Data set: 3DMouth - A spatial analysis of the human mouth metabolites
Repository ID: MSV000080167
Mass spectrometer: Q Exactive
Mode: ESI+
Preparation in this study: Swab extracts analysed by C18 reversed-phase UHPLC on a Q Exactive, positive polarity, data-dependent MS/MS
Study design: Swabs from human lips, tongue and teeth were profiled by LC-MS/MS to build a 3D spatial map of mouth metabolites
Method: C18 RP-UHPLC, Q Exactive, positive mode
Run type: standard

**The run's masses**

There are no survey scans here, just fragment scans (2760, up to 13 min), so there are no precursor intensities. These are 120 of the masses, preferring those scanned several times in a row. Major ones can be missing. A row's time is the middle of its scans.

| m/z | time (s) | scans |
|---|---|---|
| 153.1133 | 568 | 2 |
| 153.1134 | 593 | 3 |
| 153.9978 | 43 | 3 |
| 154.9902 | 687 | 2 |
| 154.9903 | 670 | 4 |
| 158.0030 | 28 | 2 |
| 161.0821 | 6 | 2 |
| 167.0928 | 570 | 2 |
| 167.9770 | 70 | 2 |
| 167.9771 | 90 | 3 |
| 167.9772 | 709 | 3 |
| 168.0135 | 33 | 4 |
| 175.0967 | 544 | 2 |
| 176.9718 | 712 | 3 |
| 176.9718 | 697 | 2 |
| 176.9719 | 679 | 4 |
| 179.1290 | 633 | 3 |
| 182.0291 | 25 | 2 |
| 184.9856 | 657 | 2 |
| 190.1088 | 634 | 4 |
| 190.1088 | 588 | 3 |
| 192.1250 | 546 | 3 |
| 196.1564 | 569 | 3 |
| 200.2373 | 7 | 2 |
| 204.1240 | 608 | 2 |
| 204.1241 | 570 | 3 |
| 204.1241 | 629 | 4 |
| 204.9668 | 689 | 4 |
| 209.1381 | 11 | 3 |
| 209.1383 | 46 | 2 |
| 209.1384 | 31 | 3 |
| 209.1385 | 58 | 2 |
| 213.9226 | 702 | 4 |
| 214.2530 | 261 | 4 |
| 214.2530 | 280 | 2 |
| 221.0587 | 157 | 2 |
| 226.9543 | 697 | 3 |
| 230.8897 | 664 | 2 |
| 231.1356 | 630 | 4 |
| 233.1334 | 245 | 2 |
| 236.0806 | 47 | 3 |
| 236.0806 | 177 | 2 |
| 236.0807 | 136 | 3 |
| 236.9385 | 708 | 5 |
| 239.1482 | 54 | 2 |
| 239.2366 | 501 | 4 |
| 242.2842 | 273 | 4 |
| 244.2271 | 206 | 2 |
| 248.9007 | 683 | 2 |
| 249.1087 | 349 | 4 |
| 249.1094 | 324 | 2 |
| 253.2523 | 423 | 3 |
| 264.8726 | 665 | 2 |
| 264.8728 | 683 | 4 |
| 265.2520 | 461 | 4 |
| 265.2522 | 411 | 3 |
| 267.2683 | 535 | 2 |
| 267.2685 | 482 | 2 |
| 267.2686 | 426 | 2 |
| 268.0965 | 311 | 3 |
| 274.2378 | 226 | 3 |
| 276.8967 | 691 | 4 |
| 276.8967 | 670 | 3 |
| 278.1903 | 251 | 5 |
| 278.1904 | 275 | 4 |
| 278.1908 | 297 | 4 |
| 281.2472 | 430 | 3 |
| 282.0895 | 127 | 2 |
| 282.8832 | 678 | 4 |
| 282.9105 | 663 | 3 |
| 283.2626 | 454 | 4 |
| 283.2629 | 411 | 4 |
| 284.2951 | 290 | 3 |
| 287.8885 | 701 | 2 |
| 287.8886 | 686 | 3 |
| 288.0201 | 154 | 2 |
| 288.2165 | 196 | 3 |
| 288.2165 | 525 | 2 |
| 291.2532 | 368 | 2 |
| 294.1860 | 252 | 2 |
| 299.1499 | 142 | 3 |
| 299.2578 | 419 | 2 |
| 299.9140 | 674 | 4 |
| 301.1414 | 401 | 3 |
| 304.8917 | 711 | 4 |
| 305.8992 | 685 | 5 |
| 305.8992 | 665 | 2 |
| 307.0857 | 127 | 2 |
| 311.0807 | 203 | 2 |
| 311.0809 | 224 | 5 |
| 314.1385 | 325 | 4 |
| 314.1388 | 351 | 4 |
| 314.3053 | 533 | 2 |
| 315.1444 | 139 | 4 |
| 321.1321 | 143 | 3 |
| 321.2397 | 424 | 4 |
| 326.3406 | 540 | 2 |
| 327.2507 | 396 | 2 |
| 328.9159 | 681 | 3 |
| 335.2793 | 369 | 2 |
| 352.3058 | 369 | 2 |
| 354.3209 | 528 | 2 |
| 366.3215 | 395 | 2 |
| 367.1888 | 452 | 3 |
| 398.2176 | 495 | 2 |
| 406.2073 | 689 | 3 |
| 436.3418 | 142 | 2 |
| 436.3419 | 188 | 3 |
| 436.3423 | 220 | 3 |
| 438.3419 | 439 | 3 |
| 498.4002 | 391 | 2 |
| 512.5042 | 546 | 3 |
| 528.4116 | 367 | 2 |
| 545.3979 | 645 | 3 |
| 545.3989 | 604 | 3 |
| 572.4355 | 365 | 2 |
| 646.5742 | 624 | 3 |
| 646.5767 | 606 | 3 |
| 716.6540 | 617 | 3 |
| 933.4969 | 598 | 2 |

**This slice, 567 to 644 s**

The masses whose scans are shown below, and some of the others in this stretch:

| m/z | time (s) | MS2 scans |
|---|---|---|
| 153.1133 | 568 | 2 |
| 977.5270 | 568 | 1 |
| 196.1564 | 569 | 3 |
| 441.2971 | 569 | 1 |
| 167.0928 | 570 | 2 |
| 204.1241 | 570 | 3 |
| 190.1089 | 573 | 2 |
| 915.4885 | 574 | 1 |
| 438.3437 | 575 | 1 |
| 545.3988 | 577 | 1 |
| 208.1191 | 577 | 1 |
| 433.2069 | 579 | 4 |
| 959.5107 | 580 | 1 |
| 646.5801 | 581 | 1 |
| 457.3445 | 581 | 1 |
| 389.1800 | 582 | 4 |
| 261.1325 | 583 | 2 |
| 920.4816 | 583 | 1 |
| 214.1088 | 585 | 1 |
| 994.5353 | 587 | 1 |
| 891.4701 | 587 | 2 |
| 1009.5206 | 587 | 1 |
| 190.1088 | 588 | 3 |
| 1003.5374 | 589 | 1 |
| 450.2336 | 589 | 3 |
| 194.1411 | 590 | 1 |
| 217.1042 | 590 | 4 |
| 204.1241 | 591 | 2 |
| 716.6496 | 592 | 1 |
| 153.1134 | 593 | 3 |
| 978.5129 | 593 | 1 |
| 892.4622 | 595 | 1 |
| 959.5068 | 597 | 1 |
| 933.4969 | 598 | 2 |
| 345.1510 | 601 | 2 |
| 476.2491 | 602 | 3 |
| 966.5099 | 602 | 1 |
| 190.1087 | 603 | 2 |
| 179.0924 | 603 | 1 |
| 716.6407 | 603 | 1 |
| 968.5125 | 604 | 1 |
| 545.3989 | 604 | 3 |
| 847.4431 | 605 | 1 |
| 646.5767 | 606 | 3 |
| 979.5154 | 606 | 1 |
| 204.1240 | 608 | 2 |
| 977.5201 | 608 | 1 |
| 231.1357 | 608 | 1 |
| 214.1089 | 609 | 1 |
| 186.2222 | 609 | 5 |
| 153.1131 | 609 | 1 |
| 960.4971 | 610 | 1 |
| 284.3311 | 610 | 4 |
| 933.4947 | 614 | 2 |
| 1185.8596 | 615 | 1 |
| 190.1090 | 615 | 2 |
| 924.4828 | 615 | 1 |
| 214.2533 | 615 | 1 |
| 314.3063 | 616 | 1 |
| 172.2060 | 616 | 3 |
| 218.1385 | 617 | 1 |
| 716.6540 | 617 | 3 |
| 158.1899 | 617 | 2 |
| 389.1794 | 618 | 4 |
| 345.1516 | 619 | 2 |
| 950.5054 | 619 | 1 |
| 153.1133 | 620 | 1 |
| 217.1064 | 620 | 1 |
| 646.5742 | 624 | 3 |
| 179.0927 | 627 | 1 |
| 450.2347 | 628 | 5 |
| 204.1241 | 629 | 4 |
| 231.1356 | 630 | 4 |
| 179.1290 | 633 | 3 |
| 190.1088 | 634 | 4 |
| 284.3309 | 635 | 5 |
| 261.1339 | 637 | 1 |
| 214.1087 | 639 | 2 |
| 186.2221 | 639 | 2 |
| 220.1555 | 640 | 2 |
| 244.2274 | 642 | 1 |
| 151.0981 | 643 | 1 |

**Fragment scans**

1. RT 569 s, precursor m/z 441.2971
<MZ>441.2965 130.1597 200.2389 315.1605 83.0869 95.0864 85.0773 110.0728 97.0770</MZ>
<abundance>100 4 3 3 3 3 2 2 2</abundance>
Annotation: Composition C26H42NaO4+; not identified further. This scan alone may not settle the call.

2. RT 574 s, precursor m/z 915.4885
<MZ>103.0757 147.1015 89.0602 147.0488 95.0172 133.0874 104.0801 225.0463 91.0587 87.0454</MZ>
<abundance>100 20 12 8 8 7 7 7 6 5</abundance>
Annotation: Low-mass fragments fit 89.0602 C4H9O2+, 87.0454 C4H7O2+.

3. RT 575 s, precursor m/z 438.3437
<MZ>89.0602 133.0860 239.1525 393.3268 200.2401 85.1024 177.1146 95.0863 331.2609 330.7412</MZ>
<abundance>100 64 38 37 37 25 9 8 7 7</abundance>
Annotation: Ranked ion formulas (unconfirmed): C22H48NO7+, score 0.55. Assuming C22H48NO7+: peaks explained: 393.3268 C21H45O6+, 200.2401 C13H30N+, 177.1146 C8H17O4+, 133.0860 C6H13O3+, 95.0863 C7H11+, 89.0602 C4H9O2+, 85.1024 C6H13+.

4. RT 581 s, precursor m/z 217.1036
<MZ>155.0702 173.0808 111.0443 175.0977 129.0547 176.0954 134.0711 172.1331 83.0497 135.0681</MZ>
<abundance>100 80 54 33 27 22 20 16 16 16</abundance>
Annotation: Unknown.

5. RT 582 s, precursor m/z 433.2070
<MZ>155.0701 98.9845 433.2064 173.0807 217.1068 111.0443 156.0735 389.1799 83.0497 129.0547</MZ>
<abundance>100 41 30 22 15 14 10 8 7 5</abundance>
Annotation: Tentatively 1,4,7,14,17,20-hexaoxacyclohexacosane-8,13,21,26-tetrone, O=C1CCCCC(=O)OCCOCCOC(=O)CCCCC(=O)OCCOCCO1 (C20H32O10, [M+H]+). Class: Carboxylic acids and derivatives.
Chance of each structure for C20H32O10 [M+H]+: 1,4,7,14,17,20-hexaoxacyclohexacosane-8,13,21,26-tetrone, O=C1CCCCC(=O)OCCOCCOC(=O)CCCCC(=O)OCCOCCO1, p=66% | none of these, p=34%
Peaks: 433.2064 C20H33O10+ (precursor) | 389.1799 C18H29O9+ loss of C2H4O | 217.1068 C10H17O5+ | 173.0807 C8H13O4+ | 155.0701 C8H11O3+ | 129.0547 C6H9O3+ | 111.0443 C6H7O2+ | 83.0497 C5H7O+

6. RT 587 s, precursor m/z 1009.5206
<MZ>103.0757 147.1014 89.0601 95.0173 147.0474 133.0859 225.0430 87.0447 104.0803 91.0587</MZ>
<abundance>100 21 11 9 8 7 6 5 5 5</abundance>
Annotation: Low-mass fragments fit 89.0601 C4H9O2+, 87.0447 C4H7O2+.

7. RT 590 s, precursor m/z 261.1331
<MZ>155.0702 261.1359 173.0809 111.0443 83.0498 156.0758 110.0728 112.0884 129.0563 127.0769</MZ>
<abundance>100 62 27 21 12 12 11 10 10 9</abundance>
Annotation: Probably not a sample metabolite as such: magnesium adduct ion, MgC12H19N3O2+.

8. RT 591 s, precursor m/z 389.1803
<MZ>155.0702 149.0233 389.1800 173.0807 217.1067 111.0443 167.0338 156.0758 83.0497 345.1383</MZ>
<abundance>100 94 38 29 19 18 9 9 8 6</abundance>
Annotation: Tentatively 1,4,7,14,17-pentaoxacyclotricosane-8,13,18,23-tetrone, O=C1CCCCC(=O)OCCOC(=O)CCCCC(=O)OCCOCCO1 (C18H28O9, [M+H]+).
Chance of each structure for C18H28O9 [M+H]+: 1,4,7,14,17-pentaoxacyclotricosane-8,13,18,23-tetrone, O=C1CCCCC(=O)OCCOC(=O)CCCCC(=O)OCCOCCO1, p=65% | none of these, p=35%
Peaks: 389.1800 C18H29O9+ (precursor) | 217.1067 C10H17O5+ | 173.0807 C8H13O4+ | 167.0338 C8H7O4+ | 155.0702 C8H11O3+ | 149.0233 C8H5O3+ | 111.0443 C6H7O2+ | 83.0497 C5H7O+

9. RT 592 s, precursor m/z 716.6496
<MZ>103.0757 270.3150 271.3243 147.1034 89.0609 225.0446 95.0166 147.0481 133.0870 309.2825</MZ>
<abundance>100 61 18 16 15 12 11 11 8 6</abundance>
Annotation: Low-mass fragments fit 89.0609 C4H9O2+.

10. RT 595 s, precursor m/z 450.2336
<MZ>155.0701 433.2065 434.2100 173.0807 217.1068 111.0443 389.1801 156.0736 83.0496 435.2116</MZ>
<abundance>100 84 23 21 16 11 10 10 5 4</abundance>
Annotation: Likely 1,4,7,14,17,20-hexaoxacyclohexacosane-8,13,21,26-tetrone, O=C1CCCCC(=O)OCCOCCOC(=O)CCCCC(=O)OCCOCCO1 (C20H32O10, [M+NH4]+). Class: Carboxylic acids and derivatives.
Chance of each structure for C20H32O10 [M+NH4]+: 1,4,7,14,17,20-hexaoxacyclohexacosane-8,13,21,26-tetrone, O=C1CCCCC(=O)OCCOCCOC(=O)CCCCC(=O)OCCOCCO1, p=74% | none of these, p=26%
Peaks: 433.2065 C20H33O10+ loss of NH3 | 389.1801 C18H29O9+ loss of C2H7NO | 217.1068 C10H17O5+ | 173.0807 C8H13O4+ | 155.0701 C8H11O3+ | 111.0443 C6H7O2+ | 83.0496 C5H7O+

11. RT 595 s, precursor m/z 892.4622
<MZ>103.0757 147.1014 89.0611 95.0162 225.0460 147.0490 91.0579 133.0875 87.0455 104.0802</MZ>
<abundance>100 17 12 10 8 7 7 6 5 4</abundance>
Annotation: Low-mass fragments fit 89.0611 C4H9O2+, 87.0455 C4H7O2+.

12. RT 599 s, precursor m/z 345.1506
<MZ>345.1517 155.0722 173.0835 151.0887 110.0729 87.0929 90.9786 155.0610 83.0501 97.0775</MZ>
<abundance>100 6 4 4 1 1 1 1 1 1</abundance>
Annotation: Tentatively bis[2-(2-hydroxyethoxy)ethyl] hexanedioate, O=C(CCCCC(=O)OCCOCCO)OCCOCCO (C14H26O8, [M+Na]+). Class: Fatty Acyls. Another ion of the same compound would help confirm this.
Peaks: 345.1517 C14H26NaO8+ (precursor) | 173.0835 C8H13O4+ | 155.0722 C8H11O3+ | 83.0501 C5H7O+

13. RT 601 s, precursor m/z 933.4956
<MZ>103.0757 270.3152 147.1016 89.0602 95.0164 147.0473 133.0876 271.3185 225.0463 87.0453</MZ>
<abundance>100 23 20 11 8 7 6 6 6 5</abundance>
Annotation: Low-mass fragments fit 89.0602 C4H9O2+, 87.0453 C4H7O2+.

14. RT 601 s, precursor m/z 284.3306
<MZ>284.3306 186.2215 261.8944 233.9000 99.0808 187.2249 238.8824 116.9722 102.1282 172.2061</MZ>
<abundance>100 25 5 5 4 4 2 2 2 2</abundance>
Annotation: Ion formula probably C19H42N+. This scan alone may not settle the call.
Peaks: 284.3306 C19H42N+ (precursor) | 186.2215 C12H28N+ loss of C7H14 | 172.2061 C11H26N+ | 102.1282 C6H16N+

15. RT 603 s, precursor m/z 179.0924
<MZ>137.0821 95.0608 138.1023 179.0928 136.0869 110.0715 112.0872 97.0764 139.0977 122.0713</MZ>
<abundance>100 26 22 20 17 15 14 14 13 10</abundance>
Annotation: Ion C8H11N4O+, likely [M+H]+ of C8H10N4O; structure open.
Peaks: 179.0928 C8H11N4O+ (precursor) | 137.0821 C6H9N4+ loss of C2H2O | 136.0869 C7H10N3+ loss of HNCO | 122.0713 C6H8N3+ loss of C2H3NO | 112.0872 C5H10N3+ loss of C3HNO | 110.0715 C5H8N3+ loss of C3H3NO | 97.0764 C5H9N2+ loss of C3H2N2O | 95.0608 C5H7N2+ loss of C3H4N2O

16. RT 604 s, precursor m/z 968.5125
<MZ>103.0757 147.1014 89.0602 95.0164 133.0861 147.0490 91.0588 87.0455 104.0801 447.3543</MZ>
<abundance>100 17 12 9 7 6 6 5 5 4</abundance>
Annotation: Low-mass fragments fit 89.0602 C4H9O2+, 87.0455 C4H7O2+.

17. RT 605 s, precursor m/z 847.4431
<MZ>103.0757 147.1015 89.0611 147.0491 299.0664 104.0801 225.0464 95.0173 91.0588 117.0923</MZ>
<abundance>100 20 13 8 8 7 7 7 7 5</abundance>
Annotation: Ion formula probably C38H71O18S+.
Chance of each structure for C38H70O18S [M+H]+: COCCOCCOCCOCCOCCOCCOCCOCCOCCOCCOCCOCCOCCOCCOCCOS(=O)(=O)c1ccc(C)cc1, p=11% | none of these, p=89%
Peaks: 225.0464 C7H13O6S+ | 147.1015 C7H15O3+ | 147.0491 C6H11O2S+ | 117.0923 C6H13O2+ | 103.0757 C5H11O2+ | 95.0173 C2H7O2S+ | 91.0588 C4H11S+ | 89.0611 C4H9O2+

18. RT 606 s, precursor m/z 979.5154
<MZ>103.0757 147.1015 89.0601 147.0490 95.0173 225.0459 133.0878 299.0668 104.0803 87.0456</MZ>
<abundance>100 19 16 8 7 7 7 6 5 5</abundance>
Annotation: Low-mass fragments fit 89.0601 C4H9O2+, 87.0456 C4H7O2+. Commonly read as 89.0601 (polyethylene glycol unit), though other structures fit.

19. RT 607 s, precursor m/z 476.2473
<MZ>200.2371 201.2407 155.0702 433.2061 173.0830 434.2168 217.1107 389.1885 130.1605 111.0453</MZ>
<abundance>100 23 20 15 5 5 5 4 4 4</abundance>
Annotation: Ranked ion formulas (unconfirmed): C20H39NNaO10+, score 0.08.

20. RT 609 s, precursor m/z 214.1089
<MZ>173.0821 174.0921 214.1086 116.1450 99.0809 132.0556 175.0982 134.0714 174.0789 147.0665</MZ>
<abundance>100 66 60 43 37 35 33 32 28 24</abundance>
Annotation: Composition C11H12N5+; not identified further. This scan alone may not settle the call.
Peaks: 214.1086 C11H12N5+ (precursor) | 174.0789 C8H8N5+ loss of C3H4 | 173.0821 C9H9N4+ loss of C2H3N | 147.0665 C7H7N4+ loss of C4H5N | 134.0714 C7H8N3+ loss of C4H4N2 | 132.0556 C7H6N3+ loss of C4H6N2

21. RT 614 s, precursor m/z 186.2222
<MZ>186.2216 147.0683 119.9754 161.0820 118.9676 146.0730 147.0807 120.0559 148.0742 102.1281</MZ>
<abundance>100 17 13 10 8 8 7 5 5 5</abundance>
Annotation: Ion formula probably C12H28N+. Possibly formed in the source.

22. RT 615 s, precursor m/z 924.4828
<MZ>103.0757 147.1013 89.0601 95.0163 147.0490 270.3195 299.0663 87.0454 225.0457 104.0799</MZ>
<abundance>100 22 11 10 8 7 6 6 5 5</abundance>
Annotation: Low-mass fragments fit 89.0601 C4H9O2+, 87.0454 C4H7O2+.

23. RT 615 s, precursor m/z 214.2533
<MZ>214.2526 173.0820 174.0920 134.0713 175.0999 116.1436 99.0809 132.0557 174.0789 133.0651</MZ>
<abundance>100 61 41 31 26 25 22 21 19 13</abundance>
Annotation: Ion formula probably C14H32N+. Much of the strong signal is not assigned to this ion.

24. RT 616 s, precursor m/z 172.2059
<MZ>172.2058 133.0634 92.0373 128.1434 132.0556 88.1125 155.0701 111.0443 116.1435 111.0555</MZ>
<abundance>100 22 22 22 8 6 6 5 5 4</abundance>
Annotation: Ion formula probably C11H26N+. The call may need more than this one scan.

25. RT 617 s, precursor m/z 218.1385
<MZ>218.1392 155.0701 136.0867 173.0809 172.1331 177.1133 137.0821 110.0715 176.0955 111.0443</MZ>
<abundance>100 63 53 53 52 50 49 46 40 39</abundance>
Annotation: Ion formula probably C10H20NO4+.
Peaks: 218.1392 C10H20NO4+ (precursor) | 177.1133 C8H17O4+ loss of C2H3N | 173.0809 C8H13O4+ loss of C2H7N | 172.1331 C9H18NO2+ loss of CH2O2 | 155.0701 C8H11O3+ | 137.0821 C5H13O4+ loss of C5H7N | 111.0443 C6H7O2+

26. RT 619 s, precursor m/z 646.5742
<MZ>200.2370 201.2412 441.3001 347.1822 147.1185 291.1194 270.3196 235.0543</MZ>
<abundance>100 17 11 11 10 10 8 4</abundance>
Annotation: Ion formula probably C41H76NO4+. This scan alone may not settle the call.
Peaks: 270.3196 C18H40N+ | 200.2370 C13H30N+ | 147.1185 C11H15+

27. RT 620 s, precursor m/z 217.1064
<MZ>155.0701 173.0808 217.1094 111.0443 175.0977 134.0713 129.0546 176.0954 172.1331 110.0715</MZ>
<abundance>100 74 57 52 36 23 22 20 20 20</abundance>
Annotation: Ion formula probably C9H14N4NaO+. Class: Carboxylic acids and derivatives.
Peaks: 217.1094 C9H14N4NaO+ (precursor) | 173.0808 C7H10N4Na+ loss of C2H4O | 110.0715 C5H8N3+

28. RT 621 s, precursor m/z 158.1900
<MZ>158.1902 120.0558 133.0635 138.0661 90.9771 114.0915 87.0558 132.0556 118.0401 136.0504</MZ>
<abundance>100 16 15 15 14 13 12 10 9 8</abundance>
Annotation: No confident match or formula.

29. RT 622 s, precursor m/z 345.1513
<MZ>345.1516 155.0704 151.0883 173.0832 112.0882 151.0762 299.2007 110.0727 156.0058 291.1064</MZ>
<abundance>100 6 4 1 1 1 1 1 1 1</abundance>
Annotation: Tentatively bis[2-(2-hydroxyethoxy)ethyl] hexanedioate, O=C(CCCCC(=O)OCCOCCO)OCCOCCO (C14H26O8, [M+Na]+). Class: Fatty Acyls. Another ion of the same compound would help confirm this.
Peaks: 345.1516 C14H26NaO8+ (precursor) | 173.0832 C8H13O4+ | 151.0762 C9H11O2+

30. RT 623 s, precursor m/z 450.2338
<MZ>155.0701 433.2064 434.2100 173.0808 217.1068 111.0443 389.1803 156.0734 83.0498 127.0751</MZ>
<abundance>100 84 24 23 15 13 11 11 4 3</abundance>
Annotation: Likely 1,4,7,14,17,20-hexaoxacyclohexacosane-8,13,21,26-tetrone, O=C1CCCCC(=O)OCCOCCOC(=O)CCCCC(=O)OCCOCCO1 (C20H32O10, [M+NH4]+). Class: Carboxylic acids and derivatives.
Chance of each structure for C20H32O10 [M+NH4]+: 1,4,7,14,17,20-hexaoxacyclohexacosane-8,13,21,26-tetrone, O=C1CCCCC(=O)OCCOCCOC(=O)CCCCC(=O)OCCOCCO1, p=74% | none of these, p=26%
Peaks: 433.2064 C20H33O10+ loss of NH3 | 389.1803 C18H29O9+ loss of C2H7NO | 217.1068 C10H17O5+ | 173.0808 C8H13O4+ | 155.0701 C8H11O3+ | 111.0443 C6H7O2+ | 83.0498 C5H7O+

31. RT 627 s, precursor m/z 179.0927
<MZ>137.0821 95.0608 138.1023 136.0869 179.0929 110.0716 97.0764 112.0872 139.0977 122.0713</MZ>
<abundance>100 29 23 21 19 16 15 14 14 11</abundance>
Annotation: Ion C8H11N4O+, likely [M+H]+ of C8H10N4O; structure open.
Peaks: 179.0929 C8H11N4O+ (precursor) | 137.0821 C6H9N4+ loss of C2H2O | 136.0869 C7H10N3+ loss of HNCO | 122.0713 C6H8N3+ loss of C2H3NO | 112.0872 C5H10N3+ loss of C3HNO | 110.0716 C5H8N3+ loss of C3H3NO | 97.0764 C5H9N2+ loss of C3H2N2O | 95.0608 C5H7N2+ loss of C3H4N2O

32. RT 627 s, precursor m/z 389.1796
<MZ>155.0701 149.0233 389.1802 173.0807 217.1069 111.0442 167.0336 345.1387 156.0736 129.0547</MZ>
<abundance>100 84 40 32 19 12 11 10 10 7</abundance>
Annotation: Tentatively 1,4,7,14,17-pentaoxacyclotricosane-8,13,18,23-tetrone, O=C1CCCCC(=O)OCCOC(=O)CCCCC(=O)OCCOCCO1 (C18H28O9, [M+H]+).
Chance of each structure for C18H28O9 [M+H]+: 1,4,7,14,17-pentaoxacyclotricosane-8,13,18,23-tetrone, O=C1CCCCC(=O)OCCOC(=O)CCCCC(=O)OCCOCCO1, p=65% | none of these, p=35%
Peaks: 389.1802 C18H29O9+ (precursor) | 217.1069 C10H17O5+ | 173.0807 C8H13O4+ | 167.0336 C8H7O4+ | 155.0701 C8H11O3+ | 149.0233 C8H5O3+ | 129.0547 C6H9O3+ | 111.0442 C6H7O2+

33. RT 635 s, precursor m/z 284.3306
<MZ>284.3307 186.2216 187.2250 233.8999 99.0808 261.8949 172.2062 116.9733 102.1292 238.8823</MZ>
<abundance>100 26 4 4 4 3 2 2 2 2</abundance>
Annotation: Ion formula probably C19H42N+. This scan alone may not settle the call.
Peaks: 284.3307 C19H42N+ (precursor) | 186.2216 C12H28N+ loss of C7H14 | 172.2062 C11H26N+ | 102.1292 C6H16N+

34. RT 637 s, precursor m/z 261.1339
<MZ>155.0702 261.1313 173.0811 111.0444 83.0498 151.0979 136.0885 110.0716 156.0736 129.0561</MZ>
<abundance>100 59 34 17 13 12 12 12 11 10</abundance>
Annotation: Ion formula probably C11H18N4NaO2+. Another ion of the same compound would help confirm this.
Peaks: 261.1313 C11H18N4NaO2+ (precursor) | 136.0885 C7H10N3+ | 111.0444 C6H7O2+ | 110.0716 C5H8N3+ | 83.0498 C5H7O+

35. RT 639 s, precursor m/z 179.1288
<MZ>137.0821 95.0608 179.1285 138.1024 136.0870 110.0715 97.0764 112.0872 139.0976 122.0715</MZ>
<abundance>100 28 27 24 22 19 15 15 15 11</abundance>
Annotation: Composition C9H15N4+; not identified further. This scan alone may not settle the call.
Peaks: 179.1285 C9H15N4+ (precursor) | 139.0976 C6H11N4+ loss of C3H4 | 138.1024 C7H12N3+ loss of C2H3N | 137.0821 C6H9N4+ loss of C3H6 | 136.0870 C7H10N3+ loss of C2H5N | 122.0715 C6H8N3+ loss of C3H7N | 112.0872 C5H10N3+ loss of C4H5N | 110.0715 C5H8N3+ loss of C4H7N | 97.0764 C5H9N2+ loss of C4H6N2 | 95.0608 C5H7N2+ loss of C4H8N2

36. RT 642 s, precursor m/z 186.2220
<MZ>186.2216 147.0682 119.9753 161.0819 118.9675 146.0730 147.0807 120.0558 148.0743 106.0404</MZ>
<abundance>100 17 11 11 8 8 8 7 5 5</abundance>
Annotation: Ion formula probably C12H28N+. Possibly formed in the source.

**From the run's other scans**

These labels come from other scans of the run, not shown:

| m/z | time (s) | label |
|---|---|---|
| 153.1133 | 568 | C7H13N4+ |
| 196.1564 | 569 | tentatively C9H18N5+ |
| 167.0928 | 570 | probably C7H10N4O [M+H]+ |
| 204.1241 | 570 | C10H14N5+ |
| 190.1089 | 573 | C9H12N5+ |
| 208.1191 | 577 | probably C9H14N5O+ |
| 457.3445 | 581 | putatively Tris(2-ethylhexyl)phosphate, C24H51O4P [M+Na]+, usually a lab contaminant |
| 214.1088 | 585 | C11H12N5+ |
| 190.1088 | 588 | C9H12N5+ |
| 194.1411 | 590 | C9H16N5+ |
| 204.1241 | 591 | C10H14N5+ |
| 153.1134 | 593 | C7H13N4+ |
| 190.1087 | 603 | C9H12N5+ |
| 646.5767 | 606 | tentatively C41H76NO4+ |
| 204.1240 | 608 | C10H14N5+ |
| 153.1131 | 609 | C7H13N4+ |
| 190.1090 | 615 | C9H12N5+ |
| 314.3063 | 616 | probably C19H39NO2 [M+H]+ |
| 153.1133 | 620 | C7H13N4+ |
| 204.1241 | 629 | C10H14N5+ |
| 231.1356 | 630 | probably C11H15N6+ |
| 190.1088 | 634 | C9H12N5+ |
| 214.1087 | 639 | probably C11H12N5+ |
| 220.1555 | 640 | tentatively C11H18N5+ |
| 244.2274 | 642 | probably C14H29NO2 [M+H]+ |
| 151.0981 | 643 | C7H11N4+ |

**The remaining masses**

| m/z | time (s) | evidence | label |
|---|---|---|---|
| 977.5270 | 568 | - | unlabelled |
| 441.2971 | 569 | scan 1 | probably C26H42NaO4+ |
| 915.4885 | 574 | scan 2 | unlabelled |
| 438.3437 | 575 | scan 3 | unlabelled |
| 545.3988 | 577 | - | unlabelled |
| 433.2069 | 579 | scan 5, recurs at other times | tentatively 1,4,7,14,17,20-hexaoxacyclohexacosane-8,13,21,26-tetrone, C20H32O10 [M+H]+, usually a lab contaminant (perhaps background, or a peak's tail) |
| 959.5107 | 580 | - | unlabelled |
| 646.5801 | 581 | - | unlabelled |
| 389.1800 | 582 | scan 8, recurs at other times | tentatively 1,4,7,14,17-pentaoxacyclotricosane-8,13,18,23-tetrone, C18H28O9 [M+H]+, usually a lab contaminant (perhaps background, or a peak's tail) |
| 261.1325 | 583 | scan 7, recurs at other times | probably a magnesium adduct ion (perhaps background, or a peak's tail) |
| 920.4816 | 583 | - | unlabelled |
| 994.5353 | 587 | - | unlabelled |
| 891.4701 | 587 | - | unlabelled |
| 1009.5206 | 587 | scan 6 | unlabelled |
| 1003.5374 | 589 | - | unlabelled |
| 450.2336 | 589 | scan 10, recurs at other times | likely 1,4,7,14,17,20-hexaoxacyclohexacosane-8,13,21,26-tetrone, C20H32O10 [M+NH4]+, usually a lab contaminant (perhaps background, or a peak's tail) |
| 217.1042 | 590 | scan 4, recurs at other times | unlabelled (perhaps background, or a peak's tail) |
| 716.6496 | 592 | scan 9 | unlabelled |
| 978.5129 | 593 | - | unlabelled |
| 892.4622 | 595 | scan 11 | unlabelled |
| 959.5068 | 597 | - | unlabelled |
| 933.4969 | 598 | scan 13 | unlabelled |
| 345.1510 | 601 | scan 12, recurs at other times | tentatively bis[2-(2-hydroxyethoxy)ethyl] hexanedioate, C14H26O8 [M+Na]+, usually a lab contaminant (perhaps background, or a peak's tail) |
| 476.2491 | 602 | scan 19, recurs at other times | unlabelled (perhaps background, or a peak's tail) |
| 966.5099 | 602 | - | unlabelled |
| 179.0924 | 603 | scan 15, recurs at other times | probably C8H10N4O [M+H]+ (perhaps background, or a peak's tail) |
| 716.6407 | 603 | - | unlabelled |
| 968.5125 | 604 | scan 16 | unlabelled |
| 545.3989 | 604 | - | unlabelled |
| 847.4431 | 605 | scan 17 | tentatively C38H71O18S+ |
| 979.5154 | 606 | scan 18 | unlabelled |
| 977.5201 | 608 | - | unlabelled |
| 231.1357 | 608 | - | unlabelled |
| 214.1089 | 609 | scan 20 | probably C11H12N5+ |
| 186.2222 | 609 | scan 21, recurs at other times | tentatively C12H28N+ (perhaps background, or a peak's tail) |
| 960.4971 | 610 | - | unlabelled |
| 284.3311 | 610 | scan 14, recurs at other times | tentatively C19H42N+ (perhaps background, or a peak's tail) |
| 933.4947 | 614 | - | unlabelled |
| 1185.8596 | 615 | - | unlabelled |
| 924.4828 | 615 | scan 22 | unlabelled |
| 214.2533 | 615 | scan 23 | tentatively C14H32N+ (the spectrum may be mixed) |
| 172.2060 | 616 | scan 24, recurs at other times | tentatively C11H26N+ (perhaps background, or a peak's tail) |
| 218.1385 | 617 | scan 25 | tentatively C10H20NO4+ |
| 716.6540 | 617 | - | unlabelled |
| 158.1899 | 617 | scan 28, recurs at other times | unlabelled (perhaps background, or a peak's tail) |
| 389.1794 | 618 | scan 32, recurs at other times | tentatively 1,4,7,14,17-pentaoxacyclotricosane-8,13,18,23-tetrone, C18H28O9 [M+H]+, usually a lab contaminant (perhaps background, or a peak's tail) |
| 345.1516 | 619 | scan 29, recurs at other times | tentatively bis[2-(2-hydroxyethoxy)ethyl] hexanedioate, C14H26O8 [M+Na]+, usually a lab contaminant (perhaps background, or a peak's tail) |
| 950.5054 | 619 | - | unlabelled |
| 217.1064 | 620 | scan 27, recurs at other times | tentatively C9H14N4NaO+ (perhaps background, or a peak's tail) |
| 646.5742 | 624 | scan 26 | tentatively C41H76NO4+ |
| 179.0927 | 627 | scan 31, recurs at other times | probably C8H10N4O [M+H]+ (perhaps background, or a peak's tail) |
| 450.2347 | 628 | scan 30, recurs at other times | likely 1,4,7,14,17,20-hexaoxacyclohexacosane-8,13,21,26-tetrone, C20H32O10 [M+NH4]+, usually a lab contaminant (perhaps background, or a peak's tail) |
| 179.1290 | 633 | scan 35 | probably C9H15N4+ |
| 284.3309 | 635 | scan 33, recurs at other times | tentatively C19H42N+ (perhaps background, or a peak's tail) |
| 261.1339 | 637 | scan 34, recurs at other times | tentatively C11H18N4NaO2+ (perhaps background, or a peak's tail) |
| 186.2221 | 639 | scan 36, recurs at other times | tentatively C12H28N+ (perhaps background, or a peak's tail) |